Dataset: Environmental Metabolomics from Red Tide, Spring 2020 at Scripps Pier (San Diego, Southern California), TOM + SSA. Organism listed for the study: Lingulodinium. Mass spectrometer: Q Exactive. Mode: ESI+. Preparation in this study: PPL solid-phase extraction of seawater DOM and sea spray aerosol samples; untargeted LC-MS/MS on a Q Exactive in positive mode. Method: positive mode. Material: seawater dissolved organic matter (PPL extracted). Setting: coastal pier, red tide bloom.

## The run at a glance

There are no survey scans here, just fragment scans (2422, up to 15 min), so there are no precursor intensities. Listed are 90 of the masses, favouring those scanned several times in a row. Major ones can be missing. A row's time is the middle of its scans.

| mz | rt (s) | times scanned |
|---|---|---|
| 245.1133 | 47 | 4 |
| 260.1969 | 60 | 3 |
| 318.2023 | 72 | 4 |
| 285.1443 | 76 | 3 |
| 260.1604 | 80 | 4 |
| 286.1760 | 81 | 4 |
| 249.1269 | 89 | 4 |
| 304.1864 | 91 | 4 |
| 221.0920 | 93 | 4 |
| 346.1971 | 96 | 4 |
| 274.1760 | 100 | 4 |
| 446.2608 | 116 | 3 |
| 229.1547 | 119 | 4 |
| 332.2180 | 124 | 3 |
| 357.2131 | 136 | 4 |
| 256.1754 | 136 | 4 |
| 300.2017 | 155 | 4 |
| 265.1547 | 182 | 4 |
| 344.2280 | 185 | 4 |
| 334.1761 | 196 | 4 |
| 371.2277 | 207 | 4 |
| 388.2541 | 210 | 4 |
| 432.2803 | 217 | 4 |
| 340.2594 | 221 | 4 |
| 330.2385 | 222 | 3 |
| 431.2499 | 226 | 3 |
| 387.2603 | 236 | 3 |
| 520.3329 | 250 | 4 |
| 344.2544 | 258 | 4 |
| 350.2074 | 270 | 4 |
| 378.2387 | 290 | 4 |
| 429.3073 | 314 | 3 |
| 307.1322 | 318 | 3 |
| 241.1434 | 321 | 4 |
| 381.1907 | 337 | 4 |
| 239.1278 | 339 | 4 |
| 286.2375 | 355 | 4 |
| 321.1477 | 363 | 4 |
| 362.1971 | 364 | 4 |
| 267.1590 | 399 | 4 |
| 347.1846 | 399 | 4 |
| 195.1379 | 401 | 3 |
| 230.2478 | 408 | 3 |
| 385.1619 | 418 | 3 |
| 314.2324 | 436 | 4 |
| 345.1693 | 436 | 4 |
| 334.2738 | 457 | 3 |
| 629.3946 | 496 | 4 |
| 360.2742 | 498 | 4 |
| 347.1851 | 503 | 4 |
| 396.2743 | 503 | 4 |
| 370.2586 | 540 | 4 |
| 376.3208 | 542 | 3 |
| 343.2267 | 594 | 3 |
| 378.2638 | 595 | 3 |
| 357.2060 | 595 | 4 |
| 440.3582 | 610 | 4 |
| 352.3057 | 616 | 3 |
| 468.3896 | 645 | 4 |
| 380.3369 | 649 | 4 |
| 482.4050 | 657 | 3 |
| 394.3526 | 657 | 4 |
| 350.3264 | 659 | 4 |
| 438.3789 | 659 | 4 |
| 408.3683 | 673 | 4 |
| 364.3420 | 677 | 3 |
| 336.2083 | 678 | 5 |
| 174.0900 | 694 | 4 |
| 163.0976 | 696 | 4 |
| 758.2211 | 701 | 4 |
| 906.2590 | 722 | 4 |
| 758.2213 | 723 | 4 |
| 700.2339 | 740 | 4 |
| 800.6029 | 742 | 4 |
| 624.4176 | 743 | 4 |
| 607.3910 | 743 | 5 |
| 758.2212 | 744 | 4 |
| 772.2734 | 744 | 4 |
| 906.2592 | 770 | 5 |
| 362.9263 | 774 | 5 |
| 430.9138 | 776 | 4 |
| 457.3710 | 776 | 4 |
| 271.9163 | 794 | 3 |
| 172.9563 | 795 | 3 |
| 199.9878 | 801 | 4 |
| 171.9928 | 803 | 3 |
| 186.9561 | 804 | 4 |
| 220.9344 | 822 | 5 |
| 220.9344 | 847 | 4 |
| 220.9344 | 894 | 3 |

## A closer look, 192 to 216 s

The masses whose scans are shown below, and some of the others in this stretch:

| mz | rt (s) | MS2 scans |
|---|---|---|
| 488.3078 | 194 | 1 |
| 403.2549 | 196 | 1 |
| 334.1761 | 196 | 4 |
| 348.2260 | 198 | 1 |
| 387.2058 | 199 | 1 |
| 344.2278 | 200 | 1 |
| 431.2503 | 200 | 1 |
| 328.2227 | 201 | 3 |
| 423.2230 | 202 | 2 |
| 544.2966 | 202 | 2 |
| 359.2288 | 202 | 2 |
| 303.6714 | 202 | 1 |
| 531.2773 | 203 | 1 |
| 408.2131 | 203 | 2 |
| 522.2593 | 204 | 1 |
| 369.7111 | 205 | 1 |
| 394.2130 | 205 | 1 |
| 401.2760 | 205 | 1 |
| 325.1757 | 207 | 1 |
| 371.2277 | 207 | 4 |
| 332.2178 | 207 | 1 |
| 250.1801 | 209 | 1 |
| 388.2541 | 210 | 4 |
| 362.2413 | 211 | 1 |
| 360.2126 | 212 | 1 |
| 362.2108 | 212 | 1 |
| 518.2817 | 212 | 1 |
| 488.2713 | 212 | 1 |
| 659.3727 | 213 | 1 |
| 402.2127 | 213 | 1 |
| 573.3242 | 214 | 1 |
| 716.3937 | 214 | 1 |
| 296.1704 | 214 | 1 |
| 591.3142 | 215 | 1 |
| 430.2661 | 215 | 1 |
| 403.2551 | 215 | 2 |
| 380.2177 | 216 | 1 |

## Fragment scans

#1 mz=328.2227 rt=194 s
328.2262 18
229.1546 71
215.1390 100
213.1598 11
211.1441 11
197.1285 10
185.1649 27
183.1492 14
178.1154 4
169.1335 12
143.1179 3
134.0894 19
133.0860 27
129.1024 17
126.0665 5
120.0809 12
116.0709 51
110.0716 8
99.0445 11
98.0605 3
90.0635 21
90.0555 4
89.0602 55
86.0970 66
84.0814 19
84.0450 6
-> Likely formula C16H29N3O4 ([M+H]+, ion C16H30N3O4+). Estimated probability 0.96.
Peak formulas, by exact mass:
- 328.2262 C16H30N3O4+ precursor
- 229.1546 C11H21N2O3+
- 215.1390 C10H19N2O3+
- 213.1598 C11H21N2O2+
- 211.1441 C11H19N2O2+
- 197.1285 C10H17N2O2+
- 185.1649 C10H21N2O+
- 183.1492 C10H19N2O+
- 169.1335 C9H17N2O+
- 129.1024 C6H13N2O+
- 126.0665 C5H8N3O+
- 120.0809 C8H10N+
- 116.0709 C5H10NO2+
- 110.0716 C5H8N3+
- 99.0445 C5H7O2+
- 90.0555 C3H8NO2+
- 86.0970 C5H12N+
- 84.0814 C5H10N+
- 84.0450 C4H6NO+
Possible structures for C16H29N3O4 [M+H]+ (probability):
- Diprotin B, CC(C)CC(NC(=O)C1CCCN1C(=O)C(N)C(C)C)C(=O)O: 8%
- CCC(C)C(NC(=O)C1CCCN1C(=O)C(N)C(C)C)C(=O)O: 4%
- Leu-Pro-Val, CC(C)CC(N)C(=O)N1CCCC1C(=O)NC(C(=O)O)C(C)C: 3%
- other: 85%

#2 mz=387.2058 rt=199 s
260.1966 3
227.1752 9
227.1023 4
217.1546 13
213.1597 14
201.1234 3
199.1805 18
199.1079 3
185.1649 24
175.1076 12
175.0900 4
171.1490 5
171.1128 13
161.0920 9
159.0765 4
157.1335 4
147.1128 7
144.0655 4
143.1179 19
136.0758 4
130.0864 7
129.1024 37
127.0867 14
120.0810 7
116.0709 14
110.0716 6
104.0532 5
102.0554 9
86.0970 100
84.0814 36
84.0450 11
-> Ion formula probably C17H31N4O4S+. Estimated probability 0.78.
Peak formulas, by exact mass:
- 227.1752 C12H23N2O2+
- 217.1546 C10H21N2O3+
- 213.1597 C11H21N2O2+
- 199.1805 C11H23N2O+
- 185.1649 C10H21N2O+
- 175.1076 C7H15N2O3+
- 171.1490 C9H19N2O+
- 171.1128 C8H15N2O2+
- 161.0920 C6H13N2O3+
- 147.1128 C6H15N2O2+
- 143.1179 C7H15N2O+
- 130.0864 C6H12NO2+
- 129.1024 C6H13N2O+
- 127.0867 C6H11N2O+
- 120.0810 C8H10N+
- 116.0709 C5H10NO2+
- 110.0716 C5H8N3+
- 104.0532 C4H10NS+
- 102.0554 C4H8NO2+
- 86.0970 C5H12N+
- 84.0814 C5H10N+
- 84.0450 C4H6NO+

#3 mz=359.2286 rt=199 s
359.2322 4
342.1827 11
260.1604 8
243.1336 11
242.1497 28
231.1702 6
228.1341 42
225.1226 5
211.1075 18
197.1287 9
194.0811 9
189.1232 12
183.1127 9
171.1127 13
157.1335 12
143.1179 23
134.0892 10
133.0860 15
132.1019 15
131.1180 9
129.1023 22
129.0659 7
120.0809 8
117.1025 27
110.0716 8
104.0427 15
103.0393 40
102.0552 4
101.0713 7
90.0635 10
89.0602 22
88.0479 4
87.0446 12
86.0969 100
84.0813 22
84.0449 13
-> Likely formula C16H30N4O5 ([M+H]+, ion C16H31N4O5+). Estimated probability 0.98.
Peak formulas, by exact mass:
- 359.2322 C16H31N4O5+ precursor
- 260.1604 C11H22N3O4+
- 243.1336 C11H19N2O4+
- 242.1497 C11H20N3O3+
- 231.1702 C11H23N2O3+
- 228.1341 C10H18N3O3+
- 211.1075 C10H15N2O3+
- 197.1287 C10H17N2O2+
- 194.0811 C10H12NO3+
- 189.1232 C8H17N2O3+
- 183.1127 C9H15N2O2+
- 171.1127 C8H15N2O2+
- 157.1335 C8H17N2O+
- 143.1179 C7H15N2O+
- 133.0860 C6H13O3+
- 132.1019 C6H14NO2+
- 131.1180 C6H15N2O+
- 129.1023 C6H13N2O+
- 129.0659 C5H9N2O2+
- 120.0809 C8H10N+
- 117.1025 C5H13N2O+
- 110.0716 C5H8N3+
- 103.0393 C4H7O3+
- 102.0552 C4H8NO2+
- 101.0713 C4H9N2O+
- 89.0602 C4H9O2+
- 87.0446 C4H7O2+
- 86.0969 C5H12N+
- 84.0813 C5H10N+
- 84.0449 C4H6NO+

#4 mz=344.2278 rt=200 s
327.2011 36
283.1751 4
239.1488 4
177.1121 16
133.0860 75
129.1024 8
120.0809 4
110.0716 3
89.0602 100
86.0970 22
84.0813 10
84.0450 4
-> The ion is C14H34NO8+. Estimated probability 1.00.
Peak formulas, by exact mass:
- 327.2011 C14H31O8+
- 239.1488 C10H23O6+
- 177.1121 C8H17O4+
- 133.0860 C6H13O3+
- 89.0602 C4H9O2+

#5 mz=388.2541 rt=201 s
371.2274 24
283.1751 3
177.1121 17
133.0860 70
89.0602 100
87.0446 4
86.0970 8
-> Best structure, with high confidence: Octaethylene glycol, OCCOCCOCCOCCOCCOCCOCCOCCO (C16H34O9, [M+NH4]+). Estimated probability 0.90.
Peak formulas, by exact mass:
- 371.2274 C16H35O9+
- 177.1121 C8H17O4+
- 133.0860 C6H13O3+
- 89.0602 C4H9O2+
- 87.0446 C4H7O2+
Possible structures for C16H34O9 [M+NH4]+ (probability):
- Octaethylene glycol, OCCOCCOCCOCCOCCOCCOCCOCCO: 90%
- other: 10%

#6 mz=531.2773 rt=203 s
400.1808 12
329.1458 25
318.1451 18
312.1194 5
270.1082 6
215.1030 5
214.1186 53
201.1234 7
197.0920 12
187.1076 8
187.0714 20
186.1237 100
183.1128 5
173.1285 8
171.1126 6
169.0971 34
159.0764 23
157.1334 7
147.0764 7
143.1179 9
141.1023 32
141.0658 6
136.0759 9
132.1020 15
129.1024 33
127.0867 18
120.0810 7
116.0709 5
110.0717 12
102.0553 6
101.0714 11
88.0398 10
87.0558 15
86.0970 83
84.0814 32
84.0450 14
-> Likely formula C22H38N6O9 ([M+H]+, ion C22H39N6O9+). Estimated probability 0.96.
Peak formulas, by exact mass:
- 329.1458 C13H21N4O6+
- 312.1194 C13H18N3O6+
- 270.1082 C11H16N3O5+
- 215.1030 C9H15N2O4+
- 214.1186 C9H16N3O3+
- 201.1234 C9H17N2O3+
- 197.0920 C9H13N2O3+
- 187.1076 C8H15N2O3+
- 187.0714 C7H11N2O4+
- 186.1237 C8H16N3O2+
- 183.1128 C9H15N2O2+
- 173.1285 C8H17N2O2+
- 171.1126 C8H15N2O2+
- 169.0971 C8H13N2O2+
- 159.0764 C6H11N2O3+
- 157.1334 C8H17N2O+
- 147.0764 C5H11N2O3+
- 143.1179 C7H15N2O+
- 141.1023 C7H13N2O+
- 141.0658 C6H9N2O2+
- 136.0759 C8H10NO+
- 132.1020 C6H14NO2+
- 129.1024 C6H13N2O+
- 127.0867 C6H11N2O+
- 120.0810 C8H10N+
- 116.0709 C5H10NO2+
- 110.0717 C5H8N3+
- 102.0553 C4H8NO2+
- 101.0714 C4H9N2O+
- 88.0398 C3H6NO2+
- 87.0558 C3H7N2O+
- 86.0970 C5H12N+
- 84.0814 C5H10N+
- 84.0450 C4H6NO+

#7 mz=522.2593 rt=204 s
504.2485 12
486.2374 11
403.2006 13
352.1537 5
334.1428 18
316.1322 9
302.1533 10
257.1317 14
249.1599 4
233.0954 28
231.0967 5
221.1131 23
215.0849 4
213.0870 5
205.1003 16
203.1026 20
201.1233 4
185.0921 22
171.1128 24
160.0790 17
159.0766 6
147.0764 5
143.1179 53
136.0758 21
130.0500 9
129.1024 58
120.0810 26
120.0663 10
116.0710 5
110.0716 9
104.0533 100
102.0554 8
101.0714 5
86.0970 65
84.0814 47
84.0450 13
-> Likely formula C21H39N5O8S ([M+H]+, ion C21H40N5O8S+). Estimated probability 0.99.
Peak formulas, by exact mass:
- 504.2485 C21H38N5O7S+
- 486.2374 C21H36N5O6S+
- 403.2006 C17H31N4O5S+
- 352.1537 C13H26N3O6S+
- 334.1428 C13H24N3O5S+
- 316.1322 C13H22N3O4S+
- 302.1533 C13H24N3O3S+
- 257.1317 C12H21N2O2S+
- 249.1599 C14H21N2O2+
- 233.0954 C9H17N2O3S+
- 221.1131 C8H17N2O5+
- 213.0870 C9H13N2O4+
- 205.1003 C8H17N2O2S+
- 203.1026 C8H15N2O4+
- 201.1233 C9H17N2O3+
- 185.0921 C8H13N2O3+
- 171.1128 C8H15N2O2+
- 160.0790 C7H14NOS+
- 159.0766 C6H11N2O3+
- 147.0764 C5H11N2O3+
- 143.1179 C7H15N2O+
- 136.0758 C8H10NO+
- 130.0500 C5H8NO3+
- 129.1024 C6H13N2O+
- 120.0810 C8H10N+
- 120.0663 C4H10NO3+
- 116.0710 C5H10NO2+
- 110.0716 C5H8N3+
- 104.0533 C4H10NS+
- 102.0554 C4H8NO2+
- 101.0714 C4H9N2O+
- 86.0970 C5H12N+
- 84.0814 C5H10N+
- 84.0450 C4H6NO+

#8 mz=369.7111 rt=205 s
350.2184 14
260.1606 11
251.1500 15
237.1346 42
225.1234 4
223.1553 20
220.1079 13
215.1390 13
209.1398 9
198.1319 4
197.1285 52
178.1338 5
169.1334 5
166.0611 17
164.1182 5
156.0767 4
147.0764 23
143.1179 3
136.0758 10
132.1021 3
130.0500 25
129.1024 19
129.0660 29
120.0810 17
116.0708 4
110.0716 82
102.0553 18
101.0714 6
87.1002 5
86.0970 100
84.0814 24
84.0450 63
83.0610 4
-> Small ions: 147.0764 C5H11N2O3+, 136.0758 C8H10NO+, 130.0500 C5H8NO3+, 129.1024 C6H13N2O+, 129.0660 C5H9N2O2+, 120.0810 C8H10N+, 110.0716 C5H8N3+, 102.0553 C4H8NO2+, 101.0714 C4H9N2O+, 86.0970 C5H12N+, 84.0814 C5H10N+, 84.0450 C4H6NO+. Commonly read as 120.0810 (phenylalanine immonium), 110.0716 (histidine immonium), 86.0970 (leucine or isoleucine immonium), though other structures fit.

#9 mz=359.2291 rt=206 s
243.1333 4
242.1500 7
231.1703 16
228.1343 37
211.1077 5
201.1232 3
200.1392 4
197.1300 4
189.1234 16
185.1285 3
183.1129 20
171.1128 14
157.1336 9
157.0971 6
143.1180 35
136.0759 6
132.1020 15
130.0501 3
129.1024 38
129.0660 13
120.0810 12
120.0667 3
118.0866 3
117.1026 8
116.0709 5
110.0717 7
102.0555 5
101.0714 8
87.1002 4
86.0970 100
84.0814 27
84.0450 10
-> Likely formula C16H30N4O5 ([M+H]+, ion C16H31N4O5+). Estimated probability 0.96.
Peak formulas, by exact mass:
- 242.1500 C11H20N3O3+
- 231.1703 C11H23N2O3+
- 228.1343 C10H18N3O3+
- 211.1077 C10H15N2O3+
- 200.1392 C9H18N3O2+
- 189.1234 C8H17N2O3+
- 183.1129 C9H15N2O2+
- 171.1128 C8H15N2O2+
- 157.1336 C8H17N2O+
- 157.0971 C7H13N2O2+
- 143.1180 C7H15N2O+
- 136.0759 C8H10NO+
- 132.1020 C6H14NO2+
- 129.1024 C6H13N2O+
- 129.0660 C5H9N2O2+
- 120.0810 C8H10N+
- 117.1026 C5H13N2O+
- 116.0709 C5H10NO2+
- 110.0717 C5H8N3+
- 102.0555 C4H8NO2+
- 101.0714 C4H9N2O+
- 86.0970 C5H12N+
- 84.0814 C5H10N+
- 84.0450 C4H6NO+

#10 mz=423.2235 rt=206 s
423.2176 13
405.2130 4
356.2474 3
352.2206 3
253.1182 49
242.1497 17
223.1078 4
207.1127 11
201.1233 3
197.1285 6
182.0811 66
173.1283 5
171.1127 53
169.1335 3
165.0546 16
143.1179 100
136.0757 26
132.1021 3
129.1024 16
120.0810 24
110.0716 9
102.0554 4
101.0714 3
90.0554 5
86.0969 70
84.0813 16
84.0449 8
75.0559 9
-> Likely formula C20H30N4O6 ([M+H]+, ion C20H31N4O6+). Estimated probability 1.00. Class: Polypeptides.
Peak formulas, by exact mass:
- 253.1182 C12H17N2O4+
- 242.1497 C11H20N3O3+
- 207.1127 C11H15N2O2+
- 197.1285 C10H17N2O2+
- 182.0811 C9H12NO3+
- 173.1283 C8H17N2O2+
- 171.1127 C8H15N2O2+
- 165.0546 C9H9O3+
- 143.1179 C7H15N2O+
- 136.0757 C8H10NO+
- 129.1024 C6H13N2O+
- 120.0810 C8H10N+
- 110.0716 C5H8N3+
- 102.0554 C4H8NO2+
- 90.0554 C3H8NO2+
- 86.0969 C5H12N+
- 84.0813 C5H10N+
- 84.0449 C4H6NO+
- 75.0559 C2H7N2O+

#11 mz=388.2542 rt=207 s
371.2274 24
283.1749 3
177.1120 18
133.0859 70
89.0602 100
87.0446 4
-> Best structure, with high confidence: Octaethylene glycol, OCCOCCOCCOCCOCCOCCOCCOCCO (C16H34O9, [M+NH4]+). Estimated probability 0.91.
Peak formulas, by exact mass:
- 371.2274 C16H35O9+
- 177.1120 C8H17O4+
- 133.0859 C6H13O3+
- 89.0602 C4H9O2+
- 87.0446 C4H7O2+
Possible structures for C16H34O9 [M+NH4]+ (probability):
- Octaethylene glycol, OCCOCCOCCOCCOCCOCCOCCOCCO: 91%
- other: 9%

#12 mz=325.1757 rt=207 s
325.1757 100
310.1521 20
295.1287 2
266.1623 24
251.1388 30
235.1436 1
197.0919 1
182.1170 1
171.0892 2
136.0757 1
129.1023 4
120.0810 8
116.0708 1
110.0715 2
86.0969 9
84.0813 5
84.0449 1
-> Level 4: C16H24N2O5 | [M+H]+.
Peak formulas, by exact mass:
- 325.1757 C16H25N2O5+ precursor
- 310.1521 C15H22N2O5+•
- 295.1287 C14H19N2O5+
- 266.1623 C14H22N2O3+•
- 251.1388 C13H19N2O3+
- 235.1436 C13H19N2O2+
- 197.0919 C9H13N2O3+
- 129.1023 C6H13N2O+
- 120.0810 C8H10N+
- 86.0969 C5H12N+
- 84.0813 C5H10N+
- 84.0449 C4H6NO+

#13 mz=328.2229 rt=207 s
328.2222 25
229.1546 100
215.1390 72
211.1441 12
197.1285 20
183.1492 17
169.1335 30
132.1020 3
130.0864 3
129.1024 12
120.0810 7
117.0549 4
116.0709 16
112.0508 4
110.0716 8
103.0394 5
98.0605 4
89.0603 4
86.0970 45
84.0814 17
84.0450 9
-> Likely formula C16H29N3O4 ([M+H]+, ion C16H30N3O4+). Estimated probability 0.99.
Peak formulas, by exact mass:
- 328.2222 C16H30N3O4+ precursor
- 229.1546 C11H21N2O3+
- 215.1390 C10H19N2O3+
- 211.1441 C11H19N2O2+
- 197.1285 C10H17N2O2+
- 183.1492 C10H19N2O+
- 169.1335 C9H17N2O+
- 129.1024 C6H13N2O+
- 120.0810 C8H10N+
- 117.0549 C5H9O3+
- 116.0709 C5H10NO2+
- 112.0508 C4H6N3O+
- 110.0716 C5H8N3+
- 103.0394 C4H7O3+
- 86.0970 C5H12N+
- 84.0814 C5H10N+
- 84.0450 C4H6NO+

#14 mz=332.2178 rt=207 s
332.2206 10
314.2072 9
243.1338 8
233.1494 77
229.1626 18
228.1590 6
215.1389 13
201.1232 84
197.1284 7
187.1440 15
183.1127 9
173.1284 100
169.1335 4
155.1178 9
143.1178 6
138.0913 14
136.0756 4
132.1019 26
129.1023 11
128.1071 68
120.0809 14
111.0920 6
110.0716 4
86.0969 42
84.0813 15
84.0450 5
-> Likely formula C15H29N3O5 ([M+H]+, ion C15H30N3O5+). Estimated probability 0.99.
Peak formulas, by exact mass:
- 332.2206 C15H30N3O5+ precursor
- 314.2072 C15H28N3O4+
- 243.1338 C11H19N2O4+
- 233.1494 C10H21N2O4+
- 228.1590 C12H22NO3+
- 215.1389 C10H19N2O3+
- 201.1232 C9H17N2O3+
- 197.1284 C10H17N2O2+
- 187.1440 C9H19N2O2+
- 183.1127 C9H15N2O2+
- 173.1284 C8H17N2O2+
- 155.1178 C8H15N2O+
- 143.1178 C7H15N2O+
- 138.0913 C8H12NO+
- 136.0756 C8H10NO+
- 132.1019 C6H14NO2+
- 129.1023 C6H13N2O+
- 128.1071 C7H14NO+
- 120.0809 C8H10N+
- 111.0920 C6H11N2+
- 86.0969 C5H12N+
- 84.0813 C5H10N+
- 84.0450 C4H6NO+
Possible structures for C15H29N3O5 [M+H]+ (probability):
- Val-Thr-Ile, CCC(C)C(NC(=O)C(NC(=O)C(N)C(C)C)C(C)O)C(=O)O: 8%
- Val-Thr-Leu, CC(C)CC(NC(=O)C(NC(=O)C(N)C(C)C)C(C)O)C(=O)O: 6%
- other: 86%

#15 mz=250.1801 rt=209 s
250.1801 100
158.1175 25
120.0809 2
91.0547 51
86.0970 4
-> Likely formula C15H24NO2 ([M]+, ion C15H24NO2+). Estimated probability 0.90.
Peak formulas, by exact mass:
- 250.1801 C15H24NO2+ precursor
- 158.1175 C8H16NO2+
- 91.0547 C7H7+
- 86.0970 C5H12N+
Possible structures (probability):
- C[N+](C)(CCCCCC(=O)O)Cc1ccccc1 as [M]+ (in silico): 21%
- 8-(benzylamino)octanoic acid, O=C(O)CCCCCCCNCc1ccccc1 as [M+H]+: 3%
- other: 76%

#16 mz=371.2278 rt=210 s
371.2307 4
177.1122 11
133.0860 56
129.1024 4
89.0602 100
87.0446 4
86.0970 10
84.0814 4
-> Appears at about the same time as scan 5, and together they fit one molecule, C16H34O9, as [M+NH4]+ there and [M+H]+ here. Best structure, with high confidence: Octaethylene glycol, OCCOCCOCCOCCOCCOCCOCCOCCO (C16H34O9, [M+H]+). Estimated probability 0.91.
Peak formulas, by exact mass:
- 371.2307 C16H35O9+ precursor
- 177.1122 C8H17O4+
- 133.0860 C6H13O3+
- 89.0602 C4H9O2+
- 87.0446 C4H7O2+
Possible structures for C16H34O9 [M+H]+ (probability):
- Octaethylene glycol, OCCOCCOCCOCCOCCOCCOCCOCCO: 91%
- other: 9%

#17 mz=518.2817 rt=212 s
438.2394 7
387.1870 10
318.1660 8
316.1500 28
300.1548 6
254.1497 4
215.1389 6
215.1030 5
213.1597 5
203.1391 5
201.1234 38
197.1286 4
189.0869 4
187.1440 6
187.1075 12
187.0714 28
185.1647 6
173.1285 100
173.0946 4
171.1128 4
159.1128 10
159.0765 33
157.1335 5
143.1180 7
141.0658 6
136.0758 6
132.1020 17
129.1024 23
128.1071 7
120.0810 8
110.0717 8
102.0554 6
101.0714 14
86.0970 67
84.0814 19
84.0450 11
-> Likely formula C22H39N5O9 ([M+H]+, ion C22H40N5O9+). Estimated probability 0.96.
Peak formulas, by exact mass:
- 387.1870 C16H27N4O7+
- 318.1660 C13H24N3O6+
- 316.1500 C13H22N3O6+
- 215.1389 C10H19N2O3+
- 215.1030 C9H15N2O4+
- 213.1597 C11H21N2O2+
- 203.1391 C9H19N2O3+
- 201.1234 C9H17N2O3+
- 187.1440 C9H19N2O2+
- 187.1075 C8H15N2O3+
- 187.0714 C7H11N2O4+
- 185.1647 C10H21N2O+
- 173.1285 C8H17N2O2+
- 171.1128 C8H15N2O2+
- 159.1128 C7H15N2O2+
- 159.0765 C6H11N2O3+
- 157.1335 C8H17N2O+
- 143.1180 C7H15N2O+
- 141.0658 C6H9N2O2+
- 136.0758 C8H10NO+
- 132.1020 C6H14NO2+
- 129.1024 C6H13N2O+
- 128.1071 C7H14NO+
- 120.0810 C8H10N+
- 110.0717 C5H8N3+
- 102.0554 C4H8NO2+
- 101.0714 C4H9N2O+
- 86.0970 C5H12N+
- 84.0814 C5H10N+
- 84.0450 C4H6NO+

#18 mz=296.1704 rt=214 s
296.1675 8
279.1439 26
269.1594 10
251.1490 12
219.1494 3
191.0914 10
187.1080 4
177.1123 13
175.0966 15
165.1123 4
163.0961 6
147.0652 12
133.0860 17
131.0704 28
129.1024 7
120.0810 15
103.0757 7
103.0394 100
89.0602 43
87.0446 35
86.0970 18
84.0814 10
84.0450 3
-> The ion is C12H26NO7+. Estimated probability 0.91.
Peak formulas, by exact mass:
- 296.1675 C12H26NO7+ precursor
- 279.1439 C12H23O7+
- 269.1594 C11H25O7+
- 251.1490 C11H23O6+
- 191.0914 C8H15O5+
- 177.1123 C8H17O4+
- 175.0966 C8H15O4+
- 165.1123 C7H17O4+
- 163.0961 C7H15O4+
- 147.0652 C6H11O4+
- 133.0860 C6H13O3+
- 131.0704 C6H11O3+
- 103.0757 C5H11O2+
- 103.0394 C4H7O3+
- 89.0602 C4H9O2+
- 87.0446 C4H7O2+

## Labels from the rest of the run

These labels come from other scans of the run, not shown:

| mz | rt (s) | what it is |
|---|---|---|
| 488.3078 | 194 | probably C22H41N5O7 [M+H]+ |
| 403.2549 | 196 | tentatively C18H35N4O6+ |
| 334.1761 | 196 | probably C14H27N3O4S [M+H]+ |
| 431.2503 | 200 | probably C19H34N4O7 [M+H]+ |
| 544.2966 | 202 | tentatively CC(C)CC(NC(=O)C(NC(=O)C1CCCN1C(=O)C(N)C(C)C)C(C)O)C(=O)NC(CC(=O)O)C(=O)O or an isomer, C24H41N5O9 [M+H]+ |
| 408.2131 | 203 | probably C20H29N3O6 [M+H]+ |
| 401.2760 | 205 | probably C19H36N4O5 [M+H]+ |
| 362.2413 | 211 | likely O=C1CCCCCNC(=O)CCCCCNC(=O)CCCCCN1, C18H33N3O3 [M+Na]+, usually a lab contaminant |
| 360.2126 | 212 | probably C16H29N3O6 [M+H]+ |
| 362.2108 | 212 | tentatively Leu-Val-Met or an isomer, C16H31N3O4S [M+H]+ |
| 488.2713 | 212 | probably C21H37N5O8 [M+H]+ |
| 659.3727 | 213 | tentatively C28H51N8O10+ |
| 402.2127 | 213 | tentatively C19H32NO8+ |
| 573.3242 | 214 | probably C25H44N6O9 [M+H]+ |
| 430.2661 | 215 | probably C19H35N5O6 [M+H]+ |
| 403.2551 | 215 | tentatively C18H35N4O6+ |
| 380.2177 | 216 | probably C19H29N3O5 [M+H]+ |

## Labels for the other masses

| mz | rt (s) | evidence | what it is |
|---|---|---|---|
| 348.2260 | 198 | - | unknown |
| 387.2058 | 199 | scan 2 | tentatively C17H31N4O4S+ |
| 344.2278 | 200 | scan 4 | C14H34NO8+, in a PEG-type series, so probably a contaminant |
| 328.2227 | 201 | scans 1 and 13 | probably C16H29N3O4 [M+H]+ |
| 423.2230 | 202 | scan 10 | probably C20H30N4O6 [M+H]+ |
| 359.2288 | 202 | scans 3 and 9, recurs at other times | probably C16H30N4O5 [M+H]+ (perhaps background, or a peak's tail) |
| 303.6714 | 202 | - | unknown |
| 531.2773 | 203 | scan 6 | probably C22H38N6O9 [M+H]+ |
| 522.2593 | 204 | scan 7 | probably C21H39N5O8S [M+H]+ |
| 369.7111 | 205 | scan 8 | unknown |
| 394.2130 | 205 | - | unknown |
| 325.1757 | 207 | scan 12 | probably C16H24N2O5 [M+H]+ |
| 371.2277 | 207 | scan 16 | Octaethylene glycol, C16H34O9 [M+H]+, usually a lab contaminant |
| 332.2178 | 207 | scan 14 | probably C15H29N3O5 [M+H]+ |
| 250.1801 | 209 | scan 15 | probably C15H24NO2 [M]+ |
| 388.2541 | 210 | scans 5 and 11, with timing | probably [M+NH4]+ of the molecule that gives 371.2277 (Octaethylene glycol), usually a lab contaminant |
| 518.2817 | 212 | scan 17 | probably C22H39N5O9 [M+H]+ |
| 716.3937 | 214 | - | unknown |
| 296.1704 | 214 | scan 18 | C12H26NO7+ |
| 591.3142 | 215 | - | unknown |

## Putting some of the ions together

- At 207 s, 2 masses probably come from one molecule, Octaethylene glycol (C16H34O9), usually a lab contaminant: 371.2277 [M+H]+ and 388.2541 [M+NH4]+.